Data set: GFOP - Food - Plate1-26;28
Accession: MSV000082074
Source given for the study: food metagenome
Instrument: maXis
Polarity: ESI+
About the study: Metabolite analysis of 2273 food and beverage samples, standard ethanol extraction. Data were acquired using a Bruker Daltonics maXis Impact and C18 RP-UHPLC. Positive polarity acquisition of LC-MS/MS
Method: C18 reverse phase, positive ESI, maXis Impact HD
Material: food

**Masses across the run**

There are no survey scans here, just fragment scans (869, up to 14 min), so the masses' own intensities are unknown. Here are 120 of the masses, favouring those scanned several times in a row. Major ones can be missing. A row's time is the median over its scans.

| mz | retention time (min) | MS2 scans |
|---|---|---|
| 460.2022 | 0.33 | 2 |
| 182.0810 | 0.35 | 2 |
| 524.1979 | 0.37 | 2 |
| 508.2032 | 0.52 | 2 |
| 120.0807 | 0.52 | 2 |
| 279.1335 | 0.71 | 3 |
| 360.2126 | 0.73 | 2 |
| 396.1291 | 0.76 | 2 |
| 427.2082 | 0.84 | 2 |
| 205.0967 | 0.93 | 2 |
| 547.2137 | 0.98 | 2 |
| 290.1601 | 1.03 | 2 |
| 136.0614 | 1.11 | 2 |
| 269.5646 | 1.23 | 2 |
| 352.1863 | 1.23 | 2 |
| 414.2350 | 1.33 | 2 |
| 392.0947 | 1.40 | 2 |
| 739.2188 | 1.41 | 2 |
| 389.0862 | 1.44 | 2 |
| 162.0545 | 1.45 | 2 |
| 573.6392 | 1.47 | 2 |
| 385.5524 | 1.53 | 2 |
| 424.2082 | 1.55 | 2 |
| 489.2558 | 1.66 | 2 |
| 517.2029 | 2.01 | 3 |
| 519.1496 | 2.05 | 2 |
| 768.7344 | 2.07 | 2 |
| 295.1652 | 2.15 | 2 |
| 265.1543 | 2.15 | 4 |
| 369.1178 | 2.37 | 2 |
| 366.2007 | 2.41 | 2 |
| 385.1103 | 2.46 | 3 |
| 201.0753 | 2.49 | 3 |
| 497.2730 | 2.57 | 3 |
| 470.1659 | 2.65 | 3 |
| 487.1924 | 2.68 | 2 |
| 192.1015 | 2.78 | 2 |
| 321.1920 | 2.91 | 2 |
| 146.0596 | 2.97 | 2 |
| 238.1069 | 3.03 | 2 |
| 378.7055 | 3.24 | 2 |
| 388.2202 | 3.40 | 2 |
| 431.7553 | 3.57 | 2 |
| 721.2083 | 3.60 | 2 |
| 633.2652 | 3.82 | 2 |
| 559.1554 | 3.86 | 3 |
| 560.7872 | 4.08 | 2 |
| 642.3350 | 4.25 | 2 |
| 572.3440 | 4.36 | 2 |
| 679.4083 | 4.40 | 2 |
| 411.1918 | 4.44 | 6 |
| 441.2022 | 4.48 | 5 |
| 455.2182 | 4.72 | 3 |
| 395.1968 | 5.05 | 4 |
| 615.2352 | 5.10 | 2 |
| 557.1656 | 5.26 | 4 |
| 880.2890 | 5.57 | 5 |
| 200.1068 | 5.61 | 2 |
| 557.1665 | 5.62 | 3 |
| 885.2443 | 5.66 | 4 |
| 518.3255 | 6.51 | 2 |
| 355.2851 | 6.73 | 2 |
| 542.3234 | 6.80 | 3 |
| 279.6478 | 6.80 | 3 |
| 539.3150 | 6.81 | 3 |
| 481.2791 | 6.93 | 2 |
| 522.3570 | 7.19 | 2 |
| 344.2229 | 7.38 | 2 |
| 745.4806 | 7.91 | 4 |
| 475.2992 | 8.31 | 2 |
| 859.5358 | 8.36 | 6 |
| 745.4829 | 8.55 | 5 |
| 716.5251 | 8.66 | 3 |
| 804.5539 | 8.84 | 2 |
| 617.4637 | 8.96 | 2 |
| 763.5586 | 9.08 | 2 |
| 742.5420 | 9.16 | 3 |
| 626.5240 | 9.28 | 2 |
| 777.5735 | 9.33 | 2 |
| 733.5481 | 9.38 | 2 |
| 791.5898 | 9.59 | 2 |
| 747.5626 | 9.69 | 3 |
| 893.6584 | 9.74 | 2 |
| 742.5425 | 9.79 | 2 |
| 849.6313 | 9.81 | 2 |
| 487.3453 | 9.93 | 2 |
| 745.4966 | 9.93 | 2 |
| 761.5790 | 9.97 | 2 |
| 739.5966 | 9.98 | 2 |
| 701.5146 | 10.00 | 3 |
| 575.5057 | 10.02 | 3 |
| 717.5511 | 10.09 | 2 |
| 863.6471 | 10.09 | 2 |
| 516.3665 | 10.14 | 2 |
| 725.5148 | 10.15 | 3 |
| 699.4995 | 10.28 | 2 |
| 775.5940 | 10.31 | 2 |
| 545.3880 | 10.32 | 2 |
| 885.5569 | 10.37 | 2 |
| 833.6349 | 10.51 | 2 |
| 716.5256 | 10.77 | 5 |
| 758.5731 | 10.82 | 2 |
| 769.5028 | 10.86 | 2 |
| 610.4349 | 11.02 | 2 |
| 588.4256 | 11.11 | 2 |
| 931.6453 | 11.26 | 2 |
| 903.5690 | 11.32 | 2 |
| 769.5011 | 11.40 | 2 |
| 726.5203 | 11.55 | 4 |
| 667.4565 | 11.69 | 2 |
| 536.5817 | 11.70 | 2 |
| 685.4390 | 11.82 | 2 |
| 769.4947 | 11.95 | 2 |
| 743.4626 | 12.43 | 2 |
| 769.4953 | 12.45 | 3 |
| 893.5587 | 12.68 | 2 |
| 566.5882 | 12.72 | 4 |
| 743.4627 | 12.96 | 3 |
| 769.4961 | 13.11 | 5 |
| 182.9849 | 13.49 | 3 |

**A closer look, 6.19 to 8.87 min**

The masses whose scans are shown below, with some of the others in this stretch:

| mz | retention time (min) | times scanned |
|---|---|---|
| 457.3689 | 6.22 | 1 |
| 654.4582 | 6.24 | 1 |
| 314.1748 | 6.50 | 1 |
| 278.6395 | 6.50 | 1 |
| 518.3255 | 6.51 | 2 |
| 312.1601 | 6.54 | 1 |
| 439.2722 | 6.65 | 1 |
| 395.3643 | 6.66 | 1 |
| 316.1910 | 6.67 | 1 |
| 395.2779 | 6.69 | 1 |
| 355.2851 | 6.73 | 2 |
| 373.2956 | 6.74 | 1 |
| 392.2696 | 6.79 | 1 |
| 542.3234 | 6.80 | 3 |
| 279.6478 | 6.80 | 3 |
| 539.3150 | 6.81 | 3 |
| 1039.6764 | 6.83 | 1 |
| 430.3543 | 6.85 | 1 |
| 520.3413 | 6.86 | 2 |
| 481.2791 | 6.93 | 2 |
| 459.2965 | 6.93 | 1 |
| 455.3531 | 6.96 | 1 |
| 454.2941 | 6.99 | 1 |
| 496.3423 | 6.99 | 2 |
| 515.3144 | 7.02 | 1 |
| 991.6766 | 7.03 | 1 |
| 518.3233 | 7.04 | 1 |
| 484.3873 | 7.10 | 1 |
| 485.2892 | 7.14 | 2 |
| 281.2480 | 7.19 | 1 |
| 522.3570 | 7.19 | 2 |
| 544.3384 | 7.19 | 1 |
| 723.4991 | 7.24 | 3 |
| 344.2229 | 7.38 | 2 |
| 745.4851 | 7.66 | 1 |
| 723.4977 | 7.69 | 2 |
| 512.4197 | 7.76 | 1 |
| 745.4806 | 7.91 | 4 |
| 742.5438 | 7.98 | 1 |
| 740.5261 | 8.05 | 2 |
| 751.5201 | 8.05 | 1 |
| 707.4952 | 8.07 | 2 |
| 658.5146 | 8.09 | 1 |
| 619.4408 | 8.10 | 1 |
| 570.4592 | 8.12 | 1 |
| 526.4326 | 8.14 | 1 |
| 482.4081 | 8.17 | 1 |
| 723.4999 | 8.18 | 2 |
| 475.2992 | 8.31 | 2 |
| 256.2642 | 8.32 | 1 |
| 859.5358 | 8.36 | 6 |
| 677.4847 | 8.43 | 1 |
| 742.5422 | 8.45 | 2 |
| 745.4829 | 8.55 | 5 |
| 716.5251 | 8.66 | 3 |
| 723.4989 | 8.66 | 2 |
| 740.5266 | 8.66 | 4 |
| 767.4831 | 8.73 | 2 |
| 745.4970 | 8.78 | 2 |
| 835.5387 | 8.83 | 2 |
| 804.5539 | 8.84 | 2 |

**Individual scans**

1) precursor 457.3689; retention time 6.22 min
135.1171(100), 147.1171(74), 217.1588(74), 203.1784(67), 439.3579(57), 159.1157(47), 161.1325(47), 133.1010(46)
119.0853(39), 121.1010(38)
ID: Peaks explained: 147.1171 C11H15+, 135.1171 C10H15+. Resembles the [M+H]+ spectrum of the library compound (CC(=CCCC(CO)C1CCC2(C)C3=C(CCC12C)C1(C)CCC(=O)C(C)(C)C1CC3)C(=O)O, m/z 471.3469); the precursor differs by +H2 -O. So [M+H]+ of C30H48O3. The scaffold is a hypothesis.

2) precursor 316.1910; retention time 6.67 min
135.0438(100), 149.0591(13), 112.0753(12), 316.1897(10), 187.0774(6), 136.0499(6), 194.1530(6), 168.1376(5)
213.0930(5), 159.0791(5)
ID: Assigned ions: 194.1530 C12H20NO+, 135.0438 C8H7O2+, 112.0753 C6H10NO+. Tentative: piperettine (C19H25NO3, [M+H]+), O=C(CCCCC=Cc1ccc2c(c1)OCO2)N1CCCCC1, or a close isomer.

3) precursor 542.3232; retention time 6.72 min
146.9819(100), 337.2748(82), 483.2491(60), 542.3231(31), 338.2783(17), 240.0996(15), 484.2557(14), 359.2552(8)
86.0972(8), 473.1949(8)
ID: Precursor loses C3H9N to 483.2491. Assigned ions: 483.2491 C23H41NaO7P+, 337.2748 C21H37O3+, 146.9819 C2H5NaO4P+, 86.0972 C5H12N+. Likely formula C26H50NO7P ([M+Na]+, ion C26H50NNaO7P+). Likely class: Glycerophospholipids.

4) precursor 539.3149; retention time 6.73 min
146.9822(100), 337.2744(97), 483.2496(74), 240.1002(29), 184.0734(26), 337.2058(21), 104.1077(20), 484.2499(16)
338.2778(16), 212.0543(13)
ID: Precursor loses C4H8 to 483.2496. By mass alone: 104.1077 C5H14NO+. Often a marker: 104.1077 (choline); isomers are possible. No confident formula. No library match.

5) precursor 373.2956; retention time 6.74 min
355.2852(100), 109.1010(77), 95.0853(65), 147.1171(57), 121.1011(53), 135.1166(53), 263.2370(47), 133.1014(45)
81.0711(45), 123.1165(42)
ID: Precursor loses H2O to 355.2852. Peaks explained: 355.2852 C21H39O4+, 147.1171 C11H15+, 109.1010 C8H13+, 95.0853 C7H11+. A weak lead: MG 18:1;O, C21H40O5, [M+H]+.

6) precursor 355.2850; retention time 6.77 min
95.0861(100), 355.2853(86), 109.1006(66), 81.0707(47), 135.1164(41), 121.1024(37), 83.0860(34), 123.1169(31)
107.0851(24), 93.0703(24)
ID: Comes out with scan 5, and the two masses fit one molecule, C21H40O5, as [M+H]+ there and [M+H-H2O]+ here. That would make the ion C21H39O4+.

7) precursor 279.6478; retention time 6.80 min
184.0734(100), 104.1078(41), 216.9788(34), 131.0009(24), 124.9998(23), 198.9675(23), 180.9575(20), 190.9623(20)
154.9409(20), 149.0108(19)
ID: No confident formula. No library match.

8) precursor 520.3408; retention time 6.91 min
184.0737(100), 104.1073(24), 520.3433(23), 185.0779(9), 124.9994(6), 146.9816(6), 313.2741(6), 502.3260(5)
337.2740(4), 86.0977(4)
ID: Elutes with scan 3, and the two masses fit one molecule, C26H50NO7P, as [M+Na]+ there and [M+H]+ here. So this ion is probably C26H51NO7P+.

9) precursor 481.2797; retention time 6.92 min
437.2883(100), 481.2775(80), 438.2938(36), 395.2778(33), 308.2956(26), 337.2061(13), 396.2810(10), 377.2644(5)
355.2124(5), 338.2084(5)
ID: Precursor loses CO2 to 437.2883, C3H2O3 to 395.2778. Ion formula probably C24H42NaO8+. Another ion of the same compound would help confirm this.

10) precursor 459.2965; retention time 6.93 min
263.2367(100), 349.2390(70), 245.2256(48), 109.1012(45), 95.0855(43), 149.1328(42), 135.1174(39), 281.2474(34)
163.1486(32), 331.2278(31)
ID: Peaks explained: 349.2390 C21H33O4+, 263.2367 C18H31O+, 245.2256 C18H29+. Likely formula C24H42O8 ([M+H]+, ion C24H43O8+).

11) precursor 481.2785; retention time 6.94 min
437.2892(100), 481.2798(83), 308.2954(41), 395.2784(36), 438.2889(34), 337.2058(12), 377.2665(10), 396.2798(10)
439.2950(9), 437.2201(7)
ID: Comes out with scan 10, and together they fit one molecule, C24H42O8, as [M+H]+ there and [M+Na]+ here. So this ion is probably C24H42NaO8+.

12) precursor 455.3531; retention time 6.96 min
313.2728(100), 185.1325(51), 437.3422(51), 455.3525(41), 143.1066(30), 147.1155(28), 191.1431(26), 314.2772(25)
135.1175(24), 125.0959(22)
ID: The ion is C30H47O3+.

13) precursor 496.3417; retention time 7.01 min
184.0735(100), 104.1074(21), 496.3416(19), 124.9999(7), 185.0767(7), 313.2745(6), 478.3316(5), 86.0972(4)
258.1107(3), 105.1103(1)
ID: Lipid: LPC 16:0 (C24H50NO7P, [M+H]+). The spectrum gives chain length, not branching or attachment site.

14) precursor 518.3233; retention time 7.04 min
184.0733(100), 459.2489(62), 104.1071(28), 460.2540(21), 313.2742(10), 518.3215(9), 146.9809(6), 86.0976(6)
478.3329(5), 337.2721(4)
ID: Comes out with scan 13, and the two masses fit one molecule, C24H50NO7P, as [M+H]+ there and [M+Na]+ here. The ion is then C24H50NNaO7P+.

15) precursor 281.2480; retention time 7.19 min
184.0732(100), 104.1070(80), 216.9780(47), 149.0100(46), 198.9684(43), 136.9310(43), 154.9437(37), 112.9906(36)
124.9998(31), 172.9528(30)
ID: No confident formula. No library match.

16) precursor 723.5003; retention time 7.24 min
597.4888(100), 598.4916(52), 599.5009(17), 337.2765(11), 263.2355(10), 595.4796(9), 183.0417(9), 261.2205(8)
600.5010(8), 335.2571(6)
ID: Likely formula C41H71O8P ([M+H]+, ion C41H72O8P+).
Ranked candidates for C41H71O8P [M+H]+:
- CCC=CCC=CCC=CCCCCCCCC(=O)OC(COC(=O)CCCCCCCC=CCC=CCCCCC)COP(=O)(O)OCC, p=0.47
- something else, p=0.53

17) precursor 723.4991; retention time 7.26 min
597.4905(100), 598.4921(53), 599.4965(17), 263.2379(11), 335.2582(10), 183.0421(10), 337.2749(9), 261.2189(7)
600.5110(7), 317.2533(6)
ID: Likely formula C41H71O8P ([M+H]+, ion C41H72O8P+).
Ranked candidates for C41H71O8P [M+H]+:
- CCC=CCC=CCC=CCCCCCCCC(=O)OC(COC(=O)CCCCCCCC=CCC=CCCCCC)COP(=O)(O)OCC, p=0.47
- something else, p=0.53

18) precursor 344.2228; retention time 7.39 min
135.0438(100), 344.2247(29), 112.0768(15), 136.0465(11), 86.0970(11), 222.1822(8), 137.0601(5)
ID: Assigned ions: 135.0438 C8H7O2+, 86.0970 C5H12N+. Piperolein B, C21H29NO3, [M+H]+, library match (level 2). SMILES O=C(CCCCCCC=Cc1ccc2c(c1)OCO2)N1CCCCC1

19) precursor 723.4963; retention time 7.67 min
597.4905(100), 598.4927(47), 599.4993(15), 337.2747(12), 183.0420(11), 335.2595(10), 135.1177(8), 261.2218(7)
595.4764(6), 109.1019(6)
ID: Likely formula C41H71O8P ([M+H]+, ion C41H72O8P+).
Ranked candidates for C41H71O8P [M+H]+:
- CCC=CCC=CCC=CCCCCCCCC(=O)OC(COC(=O)CCCCCCCC=CCC=CCCCCC)COP(=O)(O)OCC, p=0.47
- something else, p=0.53

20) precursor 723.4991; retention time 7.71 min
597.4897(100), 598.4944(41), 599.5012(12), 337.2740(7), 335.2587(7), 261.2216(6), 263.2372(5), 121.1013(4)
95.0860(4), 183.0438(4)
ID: Likely formula C41H71O8P ([M+H]+, ion C41H72O8P+).
Ranked candidates for C41H71O8P [M+H]+:
- CCC=CCC=CCC=CCCCCCCCC(=O)OC(COC(=O)CCCCCCCC=CCC=CCCCCC)COP(=O)(O)OCC, p=0.47
- something else, p=0.53

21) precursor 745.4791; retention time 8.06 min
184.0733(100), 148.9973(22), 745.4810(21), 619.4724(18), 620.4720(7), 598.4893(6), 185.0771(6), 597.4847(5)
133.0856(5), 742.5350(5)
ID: A weak lead: PE 34:4;O2, C39H70NO10P, [M+H]+. What was isolated is the M+1 isotope of that ion.

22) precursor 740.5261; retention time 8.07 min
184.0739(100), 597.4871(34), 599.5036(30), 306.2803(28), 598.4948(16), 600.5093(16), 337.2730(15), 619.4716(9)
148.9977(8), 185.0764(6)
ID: Fragment formulas: 599.5036 C39H67O4+, 306.2803 C20H36NO+, 184.0739 C5H15NO4P+. The ion is C41H75NO8P+. Likely class: Glycerophospholipids.

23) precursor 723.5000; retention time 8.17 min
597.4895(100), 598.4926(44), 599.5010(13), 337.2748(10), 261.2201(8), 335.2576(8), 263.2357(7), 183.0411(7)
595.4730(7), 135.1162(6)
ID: Assigned ions: 599.5010 C39H67O4+, 597.4895 C39H65O4+, 337.2748 C21H37O3+. Likely formula C41H71O8P ([M+H]+, ion C41H72O8P+).
Ranked candidates for C41H71O8P [M+H]+:
- CCC=CCC=CCC=CCCCCCCCC(=O)OC(COC(=O)CCCCCCCC=CCC=CCCCCC)COP(=O)(O)OCC, p=0.47
- something else, p=0.53

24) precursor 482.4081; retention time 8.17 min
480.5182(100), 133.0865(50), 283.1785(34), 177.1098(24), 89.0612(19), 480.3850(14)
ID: Ion formula probably C25H56NO7+. This scan alone may not settle the call. Much of the strong signal is not assigned to this ion.

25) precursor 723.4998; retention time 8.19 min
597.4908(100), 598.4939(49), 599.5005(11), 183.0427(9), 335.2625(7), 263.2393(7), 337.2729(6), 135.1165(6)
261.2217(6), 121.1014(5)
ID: Likely formula C41H71O8P ([M+H]+, ion C41H72O8P+).
Ranked candidates for C41H71O8P [M+H]+:
- CCC=CCC=CCC=CCCCCCCCC(=O)OC(COC(=O)CCCCCCCC=CCC=CCCCCC)COP(=O)(O)OCC, p=0.47
- something else, p=0.53

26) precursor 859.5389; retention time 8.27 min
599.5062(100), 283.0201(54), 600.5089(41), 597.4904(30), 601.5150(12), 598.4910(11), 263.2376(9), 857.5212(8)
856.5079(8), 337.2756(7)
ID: A weak lead: PI 36:4, C45H79O13P, [M+H]+.

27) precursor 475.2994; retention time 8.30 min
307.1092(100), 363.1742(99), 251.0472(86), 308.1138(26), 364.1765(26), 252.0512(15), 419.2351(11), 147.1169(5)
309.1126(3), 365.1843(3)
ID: Likely formula C28H43O4P ([M+H]+, ion C28H44O4P+).

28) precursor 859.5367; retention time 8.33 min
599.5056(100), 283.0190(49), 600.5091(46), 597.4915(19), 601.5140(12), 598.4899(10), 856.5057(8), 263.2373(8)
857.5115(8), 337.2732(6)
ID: A weak lead: PI 36:4, C45H79O13P, [M+H]+.

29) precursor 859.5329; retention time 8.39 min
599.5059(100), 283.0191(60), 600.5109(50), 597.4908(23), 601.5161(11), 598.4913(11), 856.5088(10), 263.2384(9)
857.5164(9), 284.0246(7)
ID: Fragment formulas: 599.5059 C39H67O4+, 597.4908 C39H65O4+, 283.0191 C8H12O9P+, 263.2384 C18H31O+. A weak lead: PI 36:4, C45H79O13P, [M+H]+.

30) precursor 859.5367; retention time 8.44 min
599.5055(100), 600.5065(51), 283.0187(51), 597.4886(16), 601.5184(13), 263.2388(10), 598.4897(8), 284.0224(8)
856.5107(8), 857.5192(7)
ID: A weak lead: PI 36:4, C45H79O13P, [M+H]+.

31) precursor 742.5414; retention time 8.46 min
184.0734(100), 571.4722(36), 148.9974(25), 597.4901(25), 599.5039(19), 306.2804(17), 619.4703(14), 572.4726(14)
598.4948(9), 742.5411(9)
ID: Ion formula probably C41H77NO8P+. Likely class: Glycerophospholipids.

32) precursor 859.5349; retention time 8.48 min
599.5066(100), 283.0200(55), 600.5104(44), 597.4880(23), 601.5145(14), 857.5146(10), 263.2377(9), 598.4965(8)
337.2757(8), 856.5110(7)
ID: A weak lead: PI 36:4, C45H79O13P, [M+H]+.

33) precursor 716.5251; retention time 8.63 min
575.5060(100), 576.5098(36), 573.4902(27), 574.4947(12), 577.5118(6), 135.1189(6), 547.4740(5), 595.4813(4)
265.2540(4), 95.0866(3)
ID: Peaks explained: 595.4813 C36H68O4P+, 575.5060 C37H67O4+, 573.4902 C37H65O4+. Level 3: PE 34:2 | C39H74NO8P | [M+H]+. Sum composition; the individual chains are not resolved.

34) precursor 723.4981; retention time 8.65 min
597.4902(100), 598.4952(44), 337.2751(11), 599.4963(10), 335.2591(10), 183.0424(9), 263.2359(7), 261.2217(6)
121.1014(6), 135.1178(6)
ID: Likely formula C41H71O8P ([M+H]+, ion C41H72O8P+).
Ranked candidates for C41H71O8P [M+H]+:
- CCC=CCC=CCC=CCCCCCCCC(=O)OC(COC(=O)CCCCCCCC=CCC=CCCCCC)COP(=O)(O)OCC, p=0.47
- something else, p=0.53

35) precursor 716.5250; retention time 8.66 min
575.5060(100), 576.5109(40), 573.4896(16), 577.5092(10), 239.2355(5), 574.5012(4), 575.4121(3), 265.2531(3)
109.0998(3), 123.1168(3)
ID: Fragment formulas: 575.5060 C37H67O4+, 573.4896 C37H65O4+, 239.2355 C16H31O+. PE 34:2, C39H74NO8P, [M+H]+; phosphatidylethanolamine by its class-specific fragments. Sum composition; the individual chains are not resolved.

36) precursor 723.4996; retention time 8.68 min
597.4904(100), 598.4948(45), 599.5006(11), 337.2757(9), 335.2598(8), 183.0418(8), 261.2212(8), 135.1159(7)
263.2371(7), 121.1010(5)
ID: Likely formula C41H71O8P ([M+H]+, ion C41H72O8P+).
Ranked candidates for C41H71O8P [M+H]+:
- CCC=CCC=CCC=CCCCCCCCC(=O)OC(COC(=O)CCCCCCCC=CCC=CCCCCC)COP(=O)(O)OCC, p=0.47
- something else, p=0.53

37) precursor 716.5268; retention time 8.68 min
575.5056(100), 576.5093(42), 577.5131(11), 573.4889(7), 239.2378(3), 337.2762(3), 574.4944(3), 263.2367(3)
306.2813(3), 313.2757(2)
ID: Likely formula C39H74NO8P ([M+H]+, ion C39H75NO8P+). Likely class: Glycerophospholipids.

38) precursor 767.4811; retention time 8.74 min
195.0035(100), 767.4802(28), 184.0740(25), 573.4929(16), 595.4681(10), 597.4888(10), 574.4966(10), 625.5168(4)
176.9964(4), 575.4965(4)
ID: Likely formula C40H73O10P ([M+Na]+, ion C40H73NaO10P+). Likely class: Glycerophospholipids.

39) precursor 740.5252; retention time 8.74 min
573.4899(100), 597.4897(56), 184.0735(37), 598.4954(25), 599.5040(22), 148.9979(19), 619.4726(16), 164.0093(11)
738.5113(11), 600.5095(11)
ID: Precursor loses C2H8NO4P to 599.5040. Ion formula probably C41H75NO8P+.

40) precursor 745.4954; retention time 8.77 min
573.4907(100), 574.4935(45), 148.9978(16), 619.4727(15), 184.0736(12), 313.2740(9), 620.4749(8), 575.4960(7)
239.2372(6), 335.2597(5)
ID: Elutes with scan 38, and the two masses fit one molecule, C40H73O10P, as [M+Na]+ there and [M+H]+ here. That would make the ion C40H74O10P+.

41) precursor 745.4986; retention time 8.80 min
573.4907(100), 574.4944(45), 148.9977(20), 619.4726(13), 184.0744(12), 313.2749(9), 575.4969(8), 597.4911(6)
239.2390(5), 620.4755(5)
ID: Appears at about the same time as scan 38, and the two masses fit one molecule, C40H73O10P, as [M+Na]+ there and [M+H]+ here. The ion is then C40H74O10P+.

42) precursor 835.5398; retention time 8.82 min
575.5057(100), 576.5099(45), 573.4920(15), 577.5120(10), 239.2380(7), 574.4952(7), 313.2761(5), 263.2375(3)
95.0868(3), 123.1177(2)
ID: Assigned product ions: 575.5057 C37H67O4+, 239.2380 C16H31O+. A weak lead: PI 34:2, C43H79O13P, [M+H]+.

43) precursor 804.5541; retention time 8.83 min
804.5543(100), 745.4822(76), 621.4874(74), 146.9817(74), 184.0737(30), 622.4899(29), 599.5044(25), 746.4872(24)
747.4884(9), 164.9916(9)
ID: Precursor loses C3H9N to 745.4822. Fragment formulas: 745.4822 C41H71NaO8P+, 164.9916 C2H7NaO5P+, 146.9817 C2H5NaO4P+. A weak lead: PC 36:4, C44H80NO8P, [M+Na]+.

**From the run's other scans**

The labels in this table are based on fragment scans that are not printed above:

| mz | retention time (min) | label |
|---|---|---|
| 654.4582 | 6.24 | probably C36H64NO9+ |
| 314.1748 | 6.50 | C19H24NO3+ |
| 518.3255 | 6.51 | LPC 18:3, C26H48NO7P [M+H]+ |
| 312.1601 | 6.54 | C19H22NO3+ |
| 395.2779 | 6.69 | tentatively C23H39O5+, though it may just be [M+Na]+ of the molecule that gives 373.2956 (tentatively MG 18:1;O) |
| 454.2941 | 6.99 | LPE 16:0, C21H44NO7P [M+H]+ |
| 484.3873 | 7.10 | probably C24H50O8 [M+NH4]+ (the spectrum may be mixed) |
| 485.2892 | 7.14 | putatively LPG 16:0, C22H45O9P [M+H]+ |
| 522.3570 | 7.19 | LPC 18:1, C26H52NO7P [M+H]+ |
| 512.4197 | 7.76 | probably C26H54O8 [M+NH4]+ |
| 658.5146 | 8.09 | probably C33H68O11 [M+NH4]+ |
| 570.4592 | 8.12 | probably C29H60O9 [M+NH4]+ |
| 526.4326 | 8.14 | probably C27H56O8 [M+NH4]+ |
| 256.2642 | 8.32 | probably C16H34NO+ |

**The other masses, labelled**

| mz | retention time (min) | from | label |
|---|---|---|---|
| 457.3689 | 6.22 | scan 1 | probably C30H48O3 [M+H]+ |
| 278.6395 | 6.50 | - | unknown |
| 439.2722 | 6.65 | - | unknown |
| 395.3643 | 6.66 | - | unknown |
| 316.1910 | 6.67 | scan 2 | tentatively piperettine or an isomer, C19H25NO3 [M+H]+ |
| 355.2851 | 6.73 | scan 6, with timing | probably [M+H-H2O]+ of the molecule that gives 373.2956 (tentatively MG 18:1;O) |
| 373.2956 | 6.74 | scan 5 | tentatively MG 18:1;O, C21H40O5 [M+H]+ |
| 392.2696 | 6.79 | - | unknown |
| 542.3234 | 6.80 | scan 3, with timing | probably [M+Na]+ of the molecule that gives 520.3413 (C26H50NO7P) |
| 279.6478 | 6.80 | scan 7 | unknown |
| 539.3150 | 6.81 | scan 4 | unknown |
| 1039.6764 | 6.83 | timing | probably [2M+H]+ of the molecule that gives 520.3413 (C26H50NO7P) |
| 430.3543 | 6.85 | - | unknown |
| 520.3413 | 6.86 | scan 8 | probably C26H50NO7P [M+H]+ |
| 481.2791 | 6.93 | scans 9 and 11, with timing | probably [M+Na]+ of the molecule that gives 459.2965 (C24H42O8) |
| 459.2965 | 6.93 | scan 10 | probably C24H42O8 [M+H]+ |
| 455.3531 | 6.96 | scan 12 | C30H47O3+ |
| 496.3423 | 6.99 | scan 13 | LPC 16:0, C24H50NO7P [M+H]+ |
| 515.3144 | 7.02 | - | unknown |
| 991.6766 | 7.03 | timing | probably [2M+H]+ of the molecule that gives 496.3423 (LPC 16:0) |
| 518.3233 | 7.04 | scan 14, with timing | probably [M+Na]+ of the molecule that gives 496.3423 (LPC 16:0) |
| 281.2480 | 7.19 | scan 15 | unknown |
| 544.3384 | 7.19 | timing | probably [M+Na]+ of the molecule that gives 522.3570 (LPC 18:1) |
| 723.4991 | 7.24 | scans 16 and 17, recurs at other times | probably C41H71O8P [M+H]+ (perhaps background, or a peak's tail) |
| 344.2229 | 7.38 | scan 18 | putatively Piperolein B, C21H29NO3 [M+H]+ |
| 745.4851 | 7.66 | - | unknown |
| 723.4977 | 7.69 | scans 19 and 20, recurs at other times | probably C41H71O8P [M+H]+ (perhaps background, or a peak's tail) |
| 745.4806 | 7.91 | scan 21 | perhaps an isotope peak of C39H71NO10P+ |
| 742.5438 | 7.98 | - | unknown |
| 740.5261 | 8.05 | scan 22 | C41H75NO8P+ |
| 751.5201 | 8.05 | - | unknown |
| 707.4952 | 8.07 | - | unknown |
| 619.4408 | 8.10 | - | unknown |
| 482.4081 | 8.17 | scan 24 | tentatively C25H56NO7+ (the spectrum may be mixed) |
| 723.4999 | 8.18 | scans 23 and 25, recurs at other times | probably C41H71O8P [M+H]+ (perhaps background, or a peak's tail) |
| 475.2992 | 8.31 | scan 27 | probably C28H43O4P [M+H]+ |
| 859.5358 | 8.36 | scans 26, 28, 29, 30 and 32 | tentatively PI 36:4, C45H79O13P [M+H]+ |
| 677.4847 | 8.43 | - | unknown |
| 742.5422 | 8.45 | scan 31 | tentatively C41H77NO8P+ |
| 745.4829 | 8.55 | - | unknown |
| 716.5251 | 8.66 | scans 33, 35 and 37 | PE 34:2, C39H74NO8P [M+H]+ |
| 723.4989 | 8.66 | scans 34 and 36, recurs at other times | probably C41H71O8P [M+H]+ (perhaps background, or a peak's tail) |
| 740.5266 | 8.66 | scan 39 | tentatively C41H75NO8P+ |
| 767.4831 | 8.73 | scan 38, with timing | probably [M+Na]+ of the molecule that gives 745.4970 (C40H73O10P) |
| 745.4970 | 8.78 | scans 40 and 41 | probably C40H73O10P [M+H]+ |
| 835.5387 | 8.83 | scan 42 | tentatively PI 34:2, C43H79O13P [M+H]+ |
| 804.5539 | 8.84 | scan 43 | tentatively PC 36:4, C44H80NO8P [M+Na]+ |

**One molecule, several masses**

- At 6.74 min, 2 masses probably come from one molecule, tentatively MG 18:1;O (C21H40O5): 373.2956 [M+H]+ and 355.2851 [M+H-H2O]+.
- At 6.86 min, 3 masses probably come from one molecule, C26H50NO7P: 520.3413 [M+H]+, 542.3234 [M+Na]+ and 1039.6764 [2M+H]+.
- At 6.93 min, 2 masses probably come from one molecule, C24H42O8: 459.2965 [M+H]+ and 481.2791 [M+Na]+.
- At 6.99 min, 3 masses probably come from one molecule, LPC 16:0 (C24H50NO7P): 496.3423 [M+H]+, 518.3233 [M+Na]+ and 991.6766 [2M+H]+.
- At 7.19 min, 2 masses probably come from one molecule, LPC 18:1 (C26H52NO7P): 522.3570 [M+H]+ and 544.3384 [M+Na]+.
- At 8.78 min, 2 masses probably come from one molecule, C40H73O10P: 745.4970 [M+H]+ and 767.4831 [M+Na]+.